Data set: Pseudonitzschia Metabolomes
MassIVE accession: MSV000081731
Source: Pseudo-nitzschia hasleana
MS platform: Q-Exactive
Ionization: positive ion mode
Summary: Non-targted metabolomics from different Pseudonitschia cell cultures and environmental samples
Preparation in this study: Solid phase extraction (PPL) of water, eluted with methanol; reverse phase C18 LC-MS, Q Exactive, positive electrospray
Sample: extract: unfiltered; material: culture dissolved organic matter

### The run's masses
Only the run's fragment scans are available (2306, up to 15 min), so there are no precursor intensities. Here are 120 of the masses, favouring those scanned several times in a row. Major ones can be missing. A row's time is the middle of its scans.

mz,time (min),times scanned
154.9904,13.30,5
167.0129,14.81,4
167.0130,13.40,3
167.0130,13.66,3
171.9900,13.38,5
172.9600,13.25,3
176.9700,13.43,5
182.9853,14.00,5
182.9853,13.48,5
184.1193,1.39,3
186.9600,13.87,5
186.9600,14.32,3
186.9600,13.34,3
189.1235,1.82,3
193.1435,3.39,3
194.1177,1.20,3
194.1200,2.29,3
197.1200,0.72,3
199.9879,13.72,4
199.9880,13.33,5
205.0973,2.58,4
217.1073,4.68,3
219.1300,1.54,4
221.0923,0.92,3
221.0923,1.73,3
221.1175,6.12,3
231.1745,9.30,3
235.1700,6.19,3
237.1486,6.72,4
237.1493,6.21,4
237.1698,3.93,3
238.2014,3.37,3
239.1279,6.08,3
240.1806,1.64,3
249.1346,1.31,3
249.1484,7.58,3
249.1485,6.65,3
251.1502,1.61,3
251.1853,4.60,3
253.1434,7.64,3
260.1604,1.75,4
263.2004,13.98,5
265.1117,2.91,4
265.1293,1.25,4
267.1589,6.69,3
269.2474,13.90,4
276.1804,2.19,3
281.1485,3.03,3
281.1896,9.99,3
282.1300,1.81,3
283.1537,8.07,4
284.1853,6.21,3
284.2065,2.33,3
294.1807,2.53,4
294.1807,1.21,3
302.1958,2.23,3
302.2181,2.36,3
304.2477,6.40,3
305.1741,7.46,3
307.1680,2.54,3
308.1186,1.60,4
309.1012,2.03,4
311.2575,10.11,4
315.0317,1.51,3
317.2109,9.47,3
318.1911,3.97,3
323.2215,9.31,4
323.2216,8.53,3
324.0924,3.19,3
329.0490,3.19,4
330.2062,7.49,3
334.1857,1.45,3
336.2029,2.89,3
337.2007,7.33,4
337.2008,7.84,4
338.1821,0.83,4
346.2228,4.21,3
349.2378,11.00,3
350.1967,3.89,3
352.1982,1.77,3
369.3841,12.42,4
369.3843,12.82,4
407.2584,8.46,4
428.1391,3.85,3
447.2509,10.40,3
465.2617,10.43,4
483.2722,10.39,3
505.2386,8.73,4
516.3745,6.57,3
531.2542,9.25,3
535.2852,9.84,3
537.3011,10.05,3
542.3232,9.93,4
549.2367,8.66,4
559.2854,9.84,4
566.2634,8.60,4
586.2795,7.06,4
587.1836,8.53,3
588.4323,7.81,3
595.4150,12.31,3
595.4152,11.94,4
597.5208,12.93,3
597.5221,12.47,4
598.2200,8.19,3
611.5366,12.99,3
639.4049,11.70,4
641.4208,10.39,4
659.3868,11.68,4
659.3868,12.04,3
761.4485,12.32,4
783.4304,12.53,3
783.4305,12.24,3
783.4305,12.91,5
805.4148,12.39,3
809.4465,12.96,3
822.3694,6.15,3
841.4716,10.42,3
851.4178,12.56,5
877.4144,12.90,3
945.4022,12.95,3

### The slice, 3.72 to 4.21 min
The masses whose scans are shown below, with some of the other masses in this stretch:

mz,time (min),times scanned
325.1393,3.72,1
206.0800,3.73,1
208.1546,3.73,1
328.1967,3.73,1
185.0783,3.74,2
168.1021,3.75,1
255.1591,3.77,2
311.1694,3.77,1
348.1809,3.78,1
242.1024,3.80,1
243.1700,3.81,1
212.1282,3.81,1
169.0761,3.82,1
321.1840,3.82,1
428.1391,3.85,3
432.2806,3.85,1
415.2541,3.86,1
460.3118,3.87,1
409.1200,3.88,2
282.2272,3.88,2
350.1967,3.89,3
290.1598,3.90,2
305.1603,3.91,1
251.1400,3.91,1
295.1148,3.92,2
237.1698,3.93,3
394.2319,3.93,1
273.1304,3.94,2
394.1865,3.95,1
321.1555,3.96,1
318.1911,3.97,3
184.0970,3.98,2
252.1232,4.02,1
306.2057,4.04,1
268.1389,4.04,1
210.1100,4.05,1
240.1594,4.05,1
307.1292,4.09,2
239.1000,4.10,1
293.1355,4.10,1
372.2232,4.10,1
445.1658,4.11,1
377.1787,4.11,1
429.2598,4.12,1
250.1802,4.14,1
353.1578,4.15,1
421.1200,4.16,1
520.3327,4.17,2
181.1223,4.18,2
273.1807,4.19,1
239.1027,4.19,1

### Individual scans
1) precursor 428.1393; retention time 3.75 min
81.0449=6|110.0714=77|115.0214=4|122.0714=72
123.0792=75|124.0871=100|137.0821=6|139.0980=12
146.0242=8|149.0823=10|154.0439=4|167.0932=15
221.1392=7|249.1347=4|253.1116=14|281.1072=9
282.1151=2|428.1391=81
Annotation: Small ions: 149.0823 C7H9N4+, 139.0980 C6H11N4+, 137.0821 C6H9N4+, 124.0871 C6H10N3+, 122.0714 C6H8N3+, 110.0714 C5H8N3+, 81.0449 C4H5N2+. Often a marker: 110.0714 (histidine immonium); isomers are possible. Tentative formulas, best first: C20H22N5O4S+ 0.28. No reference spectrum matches.

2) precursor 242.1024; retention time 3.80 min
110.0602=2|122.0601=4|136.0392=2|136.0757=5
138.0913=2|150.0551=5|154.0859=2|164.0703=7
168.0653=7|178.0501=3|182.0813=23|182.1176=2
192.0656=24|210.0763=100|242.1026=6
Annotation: Ion C11H16NO5+, likely [M+H]+ of C11H15NO5; structure open.
Peak formulas, by exact mass: 242.1026 C11H16NO5+ precursor | 210.0763 C10H12NO4+ (loss of CH4O) | 192.0656 C10H10NO3+ | 182.0813 C9H12NO3+ (loss of C2H4O2) | 168.0653 C8H10NO3+ (loss of C3H6O2) | 164.0703 C9H10NO2+ (loss of C2H6O3) | 150.0551 C8H8NO2+ (loss of C3H8O3) | 136.0757 C8H10NO+

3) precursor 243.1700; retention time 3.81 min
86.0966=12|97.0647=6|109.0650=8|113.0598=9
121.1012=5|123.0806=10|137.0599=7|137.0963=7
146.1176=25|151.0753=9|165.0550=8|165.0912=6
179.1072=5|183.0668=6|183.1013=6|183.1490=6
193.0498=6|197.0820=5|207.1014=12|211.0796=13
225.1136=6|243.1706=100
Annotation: Tentative composition C12H23N2O3+. A better scan would help confirm this.
Peak formulas, by exact mass: 243.1706 C12H23N2O3+ precursor | 183.1490 C10H19N2O+ (loss of C2H4O2) | 183.1013 C10H15O3+ (loss of C2H8N2) | 179.1072 C11H15O2+ | 165.0912 C10H13O2+ | 151.0753 C9H11O2+ | 146.1176 C7H16NO2+ (loss of C5H7NO) | 137.0963 C9H13O+ | 123.0806 C8H11O+ | 121.1012 C9H13+ | 113.0598 C6H9O2+ | 109.0650 C7H9O+ | 97.0647 C6H9O+ | 86.0966 C5H12N+

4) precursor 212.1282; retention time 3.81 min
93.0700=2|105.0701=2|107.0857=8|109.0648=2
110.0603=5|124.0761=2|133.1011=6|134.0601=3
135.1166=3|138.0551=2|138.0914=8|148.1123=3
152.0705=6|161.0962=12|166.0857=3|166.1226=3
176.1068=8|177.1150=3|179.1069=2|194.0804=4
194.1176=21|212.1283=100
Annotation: Composition C11H18NO3+; not identified further.
Peak formulas, by exact mass: 212.1283 C11H18NO3+ precursor | 194.1176 C11H16NO2+ (loss of H2O) | 176.1068 C11H14NO+ (loss of 2 H2O) | 166.1226 C10H16NO+ (loss of CH2O2) | 166.0857 C9H12NO2+ (loss of C2H6O) | 152.0705 C8H10NO2+ (loss of C3H8O) | 148.1123 C10H14N+ (loss of CH2O2 + H2O) | 138.0914 C8H12NO+ (loss of C3H6O2) | 138.0551 C7H8NO2+ (loss of C4H10O) | 135.1166 C10H15+ (loss of CH3NO3) | 134.0601 C8H8NO+ | 133.1011 C10H13+ (loss of CH5NO3) | 124.0761 C7H10NO+ (loss of C4H8O2) | 110.0603 C6H8NO+ | 109.0648 C7H9O+ | 107.0857 C8H11+ | 105.0701 C8H9+ | 93.0700 C7H9+

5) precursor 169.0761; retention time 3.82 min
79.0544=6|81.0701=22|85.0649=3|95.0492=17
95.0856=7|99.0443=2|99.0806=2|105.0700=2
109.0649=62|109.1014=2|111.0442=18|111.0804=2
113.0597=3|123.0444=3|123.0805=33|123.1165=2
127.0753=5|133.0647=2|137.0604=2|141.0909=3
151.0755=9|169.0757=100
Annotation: Small ions: 95.0856 C7H11+, 81.0701 C6H9+, 79.0544 C6H7+. No formula scored well. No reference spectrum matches.

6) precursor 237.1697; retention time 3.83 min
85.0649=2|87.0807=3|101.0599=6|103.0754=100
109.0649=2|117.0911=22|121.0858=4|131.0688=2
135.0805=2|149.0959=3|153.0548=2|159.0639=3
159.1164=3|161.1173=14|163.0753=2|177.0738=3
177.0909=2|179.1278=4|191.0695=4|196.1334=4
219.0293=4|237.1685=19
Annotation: Composition C11H25O5+; not identified further. Class: Organooxygen compounds.
Peak formulas, by exact mass: 237.1685 C11H25O5+ precursor | 161.1173 C8H17O3+ (loss of C3H8O2) | 117.0911 C6H13O2+ | 103.0754 C5H11O2+ | 101.0599 C5H9O2+

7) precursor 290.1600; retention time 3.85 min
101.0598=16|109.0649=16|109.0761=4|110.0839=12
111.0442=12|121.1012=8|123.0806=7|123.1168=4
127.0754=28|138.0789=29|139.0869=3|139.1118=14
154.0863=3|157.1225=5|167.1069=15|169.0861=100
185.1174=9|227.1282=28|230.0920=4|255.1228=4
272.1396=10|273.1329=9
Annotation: Ion C13H24NO6+, likely [M+NH4]+ of C13H20O6; structure open.
Peak formulas, by exact mass: 273.1329 C13H21O6+ (loss of NH3) | 255.1228 C13H19O5+ (loss of H2O + NH3) | 227.1282 C12H19O4+ (loss of CH5NO2) | 185.1174 C10H17O3+ | 169.0861 C9H13O3+ | 167.1069 C10H15O2+ | 157.1225 C9H17O2+ | 139.1118 C9H15O+ | 127.0754 C7H11O2+ | 123.0806 C8H11O+ | 121.1012 C9H13+ | 111.0442 C6H7O2+ | 109.0649 C7H9O+ | 101.0598 C5H9O2+
Ranked candidates for C13H20O6 [M+NH4]+: 5% 6,8-dioxotridecanedioic acid, O=C(O)CCCCC(=O)CC(=O)CCCCC(=O)O | 3% CCC1CC(=O)OC(C)CC(=O)OC(C)CC(=O)O1 | 3% CC(C)(CC(=O)CC(=O)CC(C)(C)C(=O)O)C(=O)O (in silico) | 89% not listed

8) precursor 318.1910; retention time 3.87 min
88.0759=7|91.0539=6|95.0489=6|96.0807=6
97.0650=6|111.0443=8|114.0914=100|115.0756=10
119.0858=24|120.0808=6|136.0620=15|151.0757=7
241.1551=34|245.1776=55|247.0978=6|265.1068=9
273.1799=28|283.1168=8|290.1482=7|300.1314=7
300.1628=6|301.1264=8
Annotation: Tentative composition C15H28NO6+. A better scan would help confirm this.
Peak formulas, by exact mass: 151.0757 C9H11O2+ | 120.0808 C8H10N+ | 119.0858 C9H11+ | 115.0756 C6H11O2+ | 114.0914 C6H12NO+ | 111.0443 C6H7O2+ | 97.0650 C6H9O+ | 96.0807 C6H10N+ | 95.0489 C6H7O+ | 91.0539 C7H7+ | 88.0759 C4H10NO+

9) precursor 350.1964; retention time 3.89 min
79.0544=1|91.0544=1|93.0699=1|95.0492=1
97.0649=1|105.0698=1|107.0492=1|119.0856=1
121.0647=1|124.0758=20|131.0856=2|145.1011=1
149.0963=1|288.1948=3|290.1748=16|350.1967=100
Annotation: Tentative composition C19H28NO5+.
Peak formulas, by exact mass: 350.1967 C19H28NO5+ precursor | 290.1748 C17H24NO3+ (loss of C2H4O2) | 145.1011 C11H13+ | 131.0856 C10H11+ | 124.0758 C7H10NO+ | 95.0492 C6H7O+ | 93.0699 C7H9+ | 91.0544 C7H7+ | 79.0544 C6H7+

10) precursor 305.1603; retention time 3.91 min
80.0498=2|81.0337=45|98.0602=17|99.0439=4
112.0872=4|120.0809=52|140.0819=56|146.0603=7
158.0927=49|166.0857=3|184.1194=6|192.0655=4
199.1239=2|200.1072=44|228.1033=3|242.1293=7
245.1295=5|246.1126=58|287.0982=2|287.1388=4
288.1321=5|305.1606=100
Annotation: Formula only (level 4): C15H20N4O3, [M+H]+.
Peak formulas, by exact mass: 305.1606 C15H21N4O3+ precursor | 246.1126 C14H16NO3+ (loss of CH5N3) | 245.1295 C14H17N2O2+ (loss of CH4N2O) | 242.1293 C14H16N3O+ (loss of CH5NO2) | 200.1072 C13H14NO+ | 199.1239 C13H15N2+ | 192.0655 C10H10NO3+ | 166.0857 C9H12NO2+ | 158.0927 C6H12N3O2+ | 146.0603 C9H8NO+ | 140.0819 C6H10N3O+ | 120.0809 C8H10N+ | 112.0872 C5H10N3+ | 99.0439 C5H7O2+ | 98.0602 C5H8NO+ | 81.0337 C5H5O+

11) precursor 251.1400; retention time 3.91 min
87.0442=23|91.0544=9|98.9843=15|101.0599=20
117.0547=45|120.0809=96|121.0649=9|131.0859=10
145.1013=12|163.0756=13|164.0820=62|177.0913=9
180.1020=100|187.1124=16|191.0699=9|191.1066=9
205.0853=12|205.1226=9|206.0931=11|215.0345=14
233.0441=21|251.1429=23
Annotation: Small ions: 145.1013 C11H13+, 131.0859 C10H11+, 121.0649 C8H9O+, 120.0809 C8H10N+, 117.0547 C5H9O3+, 101.0599 C5H9O2+, 91.0544 C7H7+, 87.0442 C4H7O2+. Often a marker: 120.0809 (phenylalanine immonium); isomers are possible. No formula scored well. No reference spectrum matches.

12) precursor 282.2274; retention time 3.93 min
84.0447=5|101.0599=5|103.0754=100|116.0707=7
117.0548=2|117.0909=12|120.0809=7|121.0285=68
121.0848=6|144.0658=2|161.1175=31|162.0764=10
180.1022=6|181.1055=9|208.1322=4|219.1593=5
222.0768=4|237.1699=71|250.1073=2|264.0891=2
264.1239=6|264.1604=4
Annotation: Ion C13H32NO5+, likely [M+NH4]+ of C13H28O5; structure open.
Peak formulas, by exact mass: 237.1699 C11H25O5+ (loss of C2H7N) | 219.1593 C11H23O4+ | 117.0909 C6H13O2+ | 103.0754 C5H11O2+ | 101.0599 C5H9O2+

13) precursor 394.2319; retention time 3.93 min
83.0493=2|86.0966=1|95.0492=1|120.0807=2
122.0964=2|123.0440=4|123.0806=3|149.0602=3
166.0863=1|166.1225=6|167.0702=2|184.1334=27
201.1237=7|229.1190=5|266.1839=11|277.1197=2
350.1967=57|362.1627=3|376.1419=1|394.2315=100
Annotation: Tentative composition C18H33N3NaO5+. This ion alone may not settle the call.

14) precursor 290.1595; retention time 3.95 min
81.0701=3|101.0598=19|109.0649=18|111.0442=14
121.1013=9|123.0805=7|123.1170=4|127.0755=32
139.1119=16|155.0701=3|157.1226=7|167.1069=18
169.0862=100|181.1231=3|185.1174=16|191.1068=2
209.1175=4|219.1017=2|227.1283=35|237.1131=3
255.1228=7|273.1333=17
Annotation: Ion C13H24NO6+, likely [M+NH4]+ of C13H20O6; structure open.
Peak formulas, by exact mass: 273.1333 C13H21O6+ (loss of NH3) | 255.1228 C13H19O5+ (loss of H2O + NH3) | 227.1283 C12H19O4+ (loss of CH5NO2) | 209.1175 C12H17O3+ | 185.1174 C10H17O3+ | 169.0862 C9H13O3+ | 167.1069 C10H15O2+ | 157.1226 C9H17O2+ | 139.1119 C9H15O+ | 127.0755 C7H11O2+ | 123.1170 C9H15+ | 123.0805 C8H11O+ | 121.1013 C9H13+ | 111.0442 C6H7O2+ | 109.0649 C7H9O+ | 101.0598 C5H9O2+
Ranked candidates for C13H20O6 [M+NH4]+: 5% 6,8-dioxotridecanedioic acid, O=C(O)CCCCC(=O)CC(=O)CCCCC(=O)O | 3% CCC1CC(=O)OC(C)CC(=O)OC(C)CC(=O)O1 | 3% CC(C)(CC(=O)CC(=O)CC(C)(C)C(=O)O)C(=O)O (in silico) | 89% not listed

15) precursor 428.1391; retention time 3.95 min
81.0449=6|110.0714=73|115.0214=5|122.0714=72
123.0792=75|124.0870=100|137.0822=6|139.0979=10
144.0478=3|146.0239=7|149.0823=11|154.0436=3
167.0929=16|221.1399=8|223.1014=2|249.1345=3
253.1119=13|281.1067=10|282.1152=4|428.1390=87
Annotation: Small ions: 167.0929 C7H11N4O+, 149.0823 C7H9N4+, 139.0979 C6H11N4+, 137.0822 C6H9N4+, 124.0870 C6H10N3+, 122.0714 C6H8N3+, 110.0714 C5H8N3+, 81.0449 C4H5N2+. Often a marker: 110.0714 (histidine immonium); isomers are possible. Tentative formulas, best first: C20H22N5O4S+ 0.43. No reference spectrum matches.

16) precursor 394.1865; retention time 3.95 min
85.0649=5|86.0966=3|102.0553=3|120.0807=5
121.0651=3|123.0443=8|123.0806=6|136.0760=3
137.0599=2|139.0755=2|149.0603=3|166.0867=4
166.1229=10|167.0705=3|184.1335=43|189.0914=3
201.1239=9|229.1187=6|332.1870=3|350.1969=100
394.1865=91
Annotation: Neutral losses: CO2 to 350.1969. Tentative formulas, best first: C20H28NO7+ 0.81. If C20H28NO7+: fragment formulas: 350.1969 C19H28NO5+, 184.1335 C10H18NO2+, 166.1229 C10H16NO+, 166.0867 C9H12NO2+, 123.0806 C8H11O+, 123.0443 C7H7O2+, 85.0649 C5H9O+. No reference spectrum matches.

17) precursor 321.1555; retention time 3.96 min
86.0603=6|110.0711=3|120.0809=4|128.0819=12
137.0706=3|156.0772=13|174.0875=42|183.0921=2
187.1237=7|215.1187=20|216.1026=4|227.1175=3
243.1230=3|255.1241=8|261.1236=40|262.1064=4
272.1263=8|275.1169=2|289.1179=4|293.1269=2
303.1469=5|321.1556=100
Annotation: Ion C15H21N4O4+, likely [M+H]+ of C15H20N4O4; structure open.
Peak formulas, by exact mass: 321.1556 C15H21N4O4+ precursor | 272.1263 C14H16N4O2+• | 261.1236 C14H17N2O3+ (loss of CH4N2O) | 255.1241 C14H15N4O+ | 227.1175 C14H15N2O+ (loss of CH6N2O3) | 216.1026 C13H14NO2+ | 215.1187 C13H15N2O+ | 187.1237 C12H15N2+ | 183.0921 C12H11N2+ | 174.0875 C6H12N3O3+ | 156.0772 C6H10N3O2+ | 137.0706 C7H9N2O+ | 128.0819 C5H10N3O+ | 120.0809 C8H10N+ | 110.0711 C5H8N3+ | 86.0603 C4H8NO+
Ranked candidates for C15H20N4O4 [M+H]+: 19% NC(N)=NCCCC(=O)C(=O)NC(Cc1ccccc1)C(=O)O (in silico) | 3% NC(N)=NCCC(C=O)C(=O)NC(Cc1ccccc1)C(=O)O (in silico) | 78% not listed

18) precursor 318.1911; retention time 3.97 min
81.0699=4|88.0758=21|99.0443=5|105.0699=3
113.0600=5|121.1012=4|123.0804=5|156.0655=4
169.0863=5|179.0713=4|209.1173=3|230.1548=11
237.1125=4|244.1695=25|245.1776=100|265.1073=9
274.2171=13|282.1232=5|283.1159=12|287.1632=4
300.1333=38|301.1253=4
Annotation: Composition C15H28NO6+; not identified further. A better scan would help confirm this.

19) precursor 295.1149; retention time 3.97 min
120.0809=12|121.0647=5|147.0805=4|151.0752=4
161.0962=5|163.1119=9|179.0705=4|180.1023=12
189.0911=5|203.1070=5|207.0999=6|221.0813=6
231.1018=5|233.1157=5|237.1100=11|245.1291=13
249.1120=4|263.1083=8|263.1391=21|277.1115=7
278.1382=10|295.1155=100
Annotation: Comes out with scan 7, and the two masses fit one molecule, C13H20O6, as [M+NH4]+ there and [M+Na]+ here. Without that clue: Small ions: 163.1119 C11H15O+, 121.0647 C8H9O+, 120.0809 C8H10N+. Often a marker: 120.0809 (phenylalanine immonium); isomers are possible. No formula scored well. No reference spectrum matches.

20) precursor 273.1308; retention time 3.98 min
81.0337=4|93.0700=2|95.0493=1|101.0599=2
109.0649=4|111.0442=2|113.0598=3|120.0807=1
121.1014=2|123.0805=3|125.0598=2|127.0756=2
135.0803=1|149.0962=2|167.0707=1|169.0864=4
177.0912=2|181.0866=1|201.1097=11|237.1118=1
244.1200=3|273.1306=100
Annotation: Small ions: 149.0962 C10H13O+, 123.0805 C8H11O+, 121.1014 C9H13+, 120.0807 C8H10N+, 109.0649 C7H9O+, 101.0599 C5H9O2+, 95.0493 C6H7O+, 93.0700 C7H9+, 81.0337 C5H5O+. Tentative formulas, best first: C11H22NaO6+ 0.15. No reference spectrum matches.

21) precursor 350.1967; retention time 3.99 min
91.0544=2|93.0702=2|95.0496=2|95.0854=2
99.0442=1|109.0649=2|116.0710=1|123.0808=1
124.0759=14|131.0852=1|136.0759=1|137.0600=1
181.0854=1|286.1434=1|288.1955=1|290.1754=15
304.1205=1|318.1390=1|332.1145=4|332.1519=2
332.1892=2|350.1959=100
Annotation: Tentative composition C19H28NO5+.
Peak formulas, by exact mass: 350.1959 C19H28NO5+ precursor | 290.1754 C17H24NO3+ (loss of C2H4O2) | 288.1955 C18H26NO2+ (loss of CH2O3) | 286.1434 C17H20NO3+ | 181.0854 C10H13O3+ | 137.0600 C8H9O2+ | 136.0759 C8H10NO+ | 131.0852 C10H11+ | 124.0759 C7H10NO+ | 123.0808 C8H11O+ | 116.0710 C5H10NO2+ | 109.0649 C7H9O+ | 99.0442 C5H7O2+ | 95.0854 C7H11+ | 95.0496 C6H7O+ | 93.0702 C7H9+ | 91.0544 C7H7+

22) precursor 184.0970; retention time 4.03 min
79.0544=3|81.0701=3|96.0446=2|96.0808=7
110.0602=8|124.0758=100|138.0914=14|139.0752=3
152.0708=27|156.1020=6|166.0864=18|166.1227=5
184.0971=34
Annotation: Composition C9H14NO3+; not identified further.
Peak formulas, by exact mass: 184.0971 C9H14NO3+ precursor | 166.0864 C9H12NO2+ (loss of H2O) | 156.1020 C8H14NO2+ (loss of CO) | 152.0708 C8H10NO2+ (loss of CH4O) | 138.0914 C8H12NO+ (loss of CH2O2) | 124.0758 C7H10NO+ (loss of C2H4O2) | 110.0602 C6H8NO+ (loss of C3H6O2) | 96.0808 C6H10N+ (loss of C3H4O3)

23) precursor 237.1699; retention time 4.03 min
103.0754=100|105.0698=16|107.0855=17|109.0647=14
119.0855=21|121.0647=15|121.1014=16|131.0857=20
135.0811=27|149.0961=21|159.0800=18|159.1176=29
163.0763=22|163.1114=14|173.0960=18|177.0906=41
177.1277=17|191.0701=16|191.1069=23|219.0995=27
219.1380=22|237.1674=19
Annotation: Composition C11H25O5+; not identified further. A better scan would help confirm this.

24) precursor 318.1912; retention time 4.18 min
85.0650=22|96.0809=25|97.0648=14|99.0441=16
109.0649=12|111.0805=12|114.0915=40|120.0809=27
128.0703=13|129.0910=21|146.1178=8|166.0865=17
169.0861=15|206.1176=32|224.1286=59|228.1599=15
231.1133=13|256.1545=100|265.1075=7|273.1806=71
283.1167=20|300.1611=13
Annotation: Tentative composition C15H28NO6+. The call may need more than this one scan.
Peak formulas, by exact mass: 256.1545 C13H22NO4+ (loss of C2H6O2) | 228.1599 C12H22NO3+ (loss of C3H6O3) | 224.1286 C12H18NO3+ | 206.1176 C12H16NO2+ | 169.0861 C9H13O3+ | 166.0865 C9H12NO2+ | 129.0910 C7H13O2+ | 111.0805 C7H11O+ | 109.0649 C7H9O+ | 99.0441 C5H7O2+ | 97.0648 C6H9O+ | 85.0650 C5H9O+

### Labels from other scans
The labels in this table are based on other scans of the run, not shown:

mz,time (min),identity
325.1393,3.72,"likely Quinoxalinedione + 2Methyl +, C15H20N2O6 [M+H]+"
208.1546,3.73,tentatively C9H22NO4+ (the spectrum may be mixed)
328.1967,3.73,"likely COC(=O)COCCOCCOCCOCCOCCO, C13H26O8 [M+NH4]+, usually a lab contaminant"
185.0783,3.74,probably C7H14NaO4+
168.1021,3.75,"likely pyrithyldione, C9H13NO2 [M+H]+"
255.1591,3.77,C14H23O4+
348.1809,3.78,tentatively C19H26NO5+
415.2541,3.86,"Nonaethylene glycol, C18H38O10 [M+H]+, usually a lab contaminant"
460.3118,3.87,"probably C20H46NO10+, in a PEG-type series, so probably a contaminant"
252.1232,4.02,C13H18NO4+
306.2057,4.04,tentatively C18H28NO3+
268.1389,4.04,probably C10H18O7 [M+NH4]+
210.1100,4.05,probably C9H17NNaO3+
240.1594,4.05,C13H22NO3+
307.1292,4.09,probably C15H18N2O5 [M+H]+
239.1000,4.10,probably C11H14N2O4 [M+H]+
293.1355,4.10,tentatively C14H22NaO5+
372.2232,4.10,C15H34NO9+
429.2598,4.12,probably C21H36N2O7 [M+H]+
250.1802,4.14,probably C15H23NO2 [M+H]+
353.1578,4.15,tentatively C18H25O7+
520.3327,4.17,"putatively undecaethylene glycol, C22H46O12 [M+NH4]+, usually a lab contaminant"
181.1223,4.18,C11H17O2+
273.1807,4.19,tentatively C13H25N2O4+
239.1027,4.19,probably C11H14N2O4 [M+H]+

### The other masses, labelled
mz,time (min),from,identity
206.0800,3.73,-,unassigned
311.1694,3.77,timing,"probably [M+H]+ of the molecule that gives 328.1967 (likely COC(=O)COCCOCCOCCOCCOCCO), usually a lab contaminant"
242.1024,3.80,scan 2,probably C11H15NO5 [M+H]+
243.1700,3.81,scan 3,tentatively C12H23N2O3+
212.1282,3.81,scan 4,C11H18NO3+
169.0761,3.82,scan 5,unassigned
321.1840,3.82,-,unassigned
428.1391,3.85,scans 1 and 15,unassigned
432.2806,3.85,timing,"probably [M+NH4]+ of the molecule that gives 415.2541 (Nonaethylene glycol), usually a lab contaminant"
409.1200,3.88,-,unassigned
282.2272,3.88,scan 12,probably C13H28O5 [M+NH4]+
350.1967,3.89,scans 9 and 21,tentatively C19H28NO5+
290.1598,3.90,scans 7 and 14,probably C13H20O6 [M+NH4]+
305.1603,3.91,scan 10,probably C15H20N4O3 [M+H]+
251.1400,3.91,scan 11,unassigned
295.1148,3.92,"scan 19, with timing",probably [M+Na]+ of the molecule that gives 290.1598 (C13H20O6)
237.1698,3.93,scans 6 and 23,C11H25O5+
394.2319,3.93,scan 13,tentatively C18H33N3NaO5+
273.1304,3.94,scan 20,unassigned
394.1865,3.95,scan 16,unassigned
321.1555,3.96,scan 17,probably C15H20N4O4 [M+H]+
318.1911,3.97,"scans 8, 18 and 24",tentatively C15H28NO6+
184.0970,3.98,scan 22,C9H14NO3+
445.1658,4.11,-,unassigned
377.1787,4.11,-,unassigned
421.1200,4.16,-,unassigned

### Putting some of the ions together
- At 3.73 min, 2 masses probably come from one molecule, likely COC(=O)COCCOCCOCCOCCOCCO (C13H26O8), usually a lab contaminant: 328.1967 [M+NH4]+ and 311.1694 [M+H]+.
- At 3.86 min, 2 masses probably come from one molecule, Nonaethylene glycol (C18H38O10), usually a lab contaminant: 415.2541 [M+H]+ and 432.2806 [M+NH4]+.
- At 3.90 min, 2 masses probably come from one molecule, C13H20O6: 290.1598 [M+NH4]+ and 295.1148 [M+Na]+.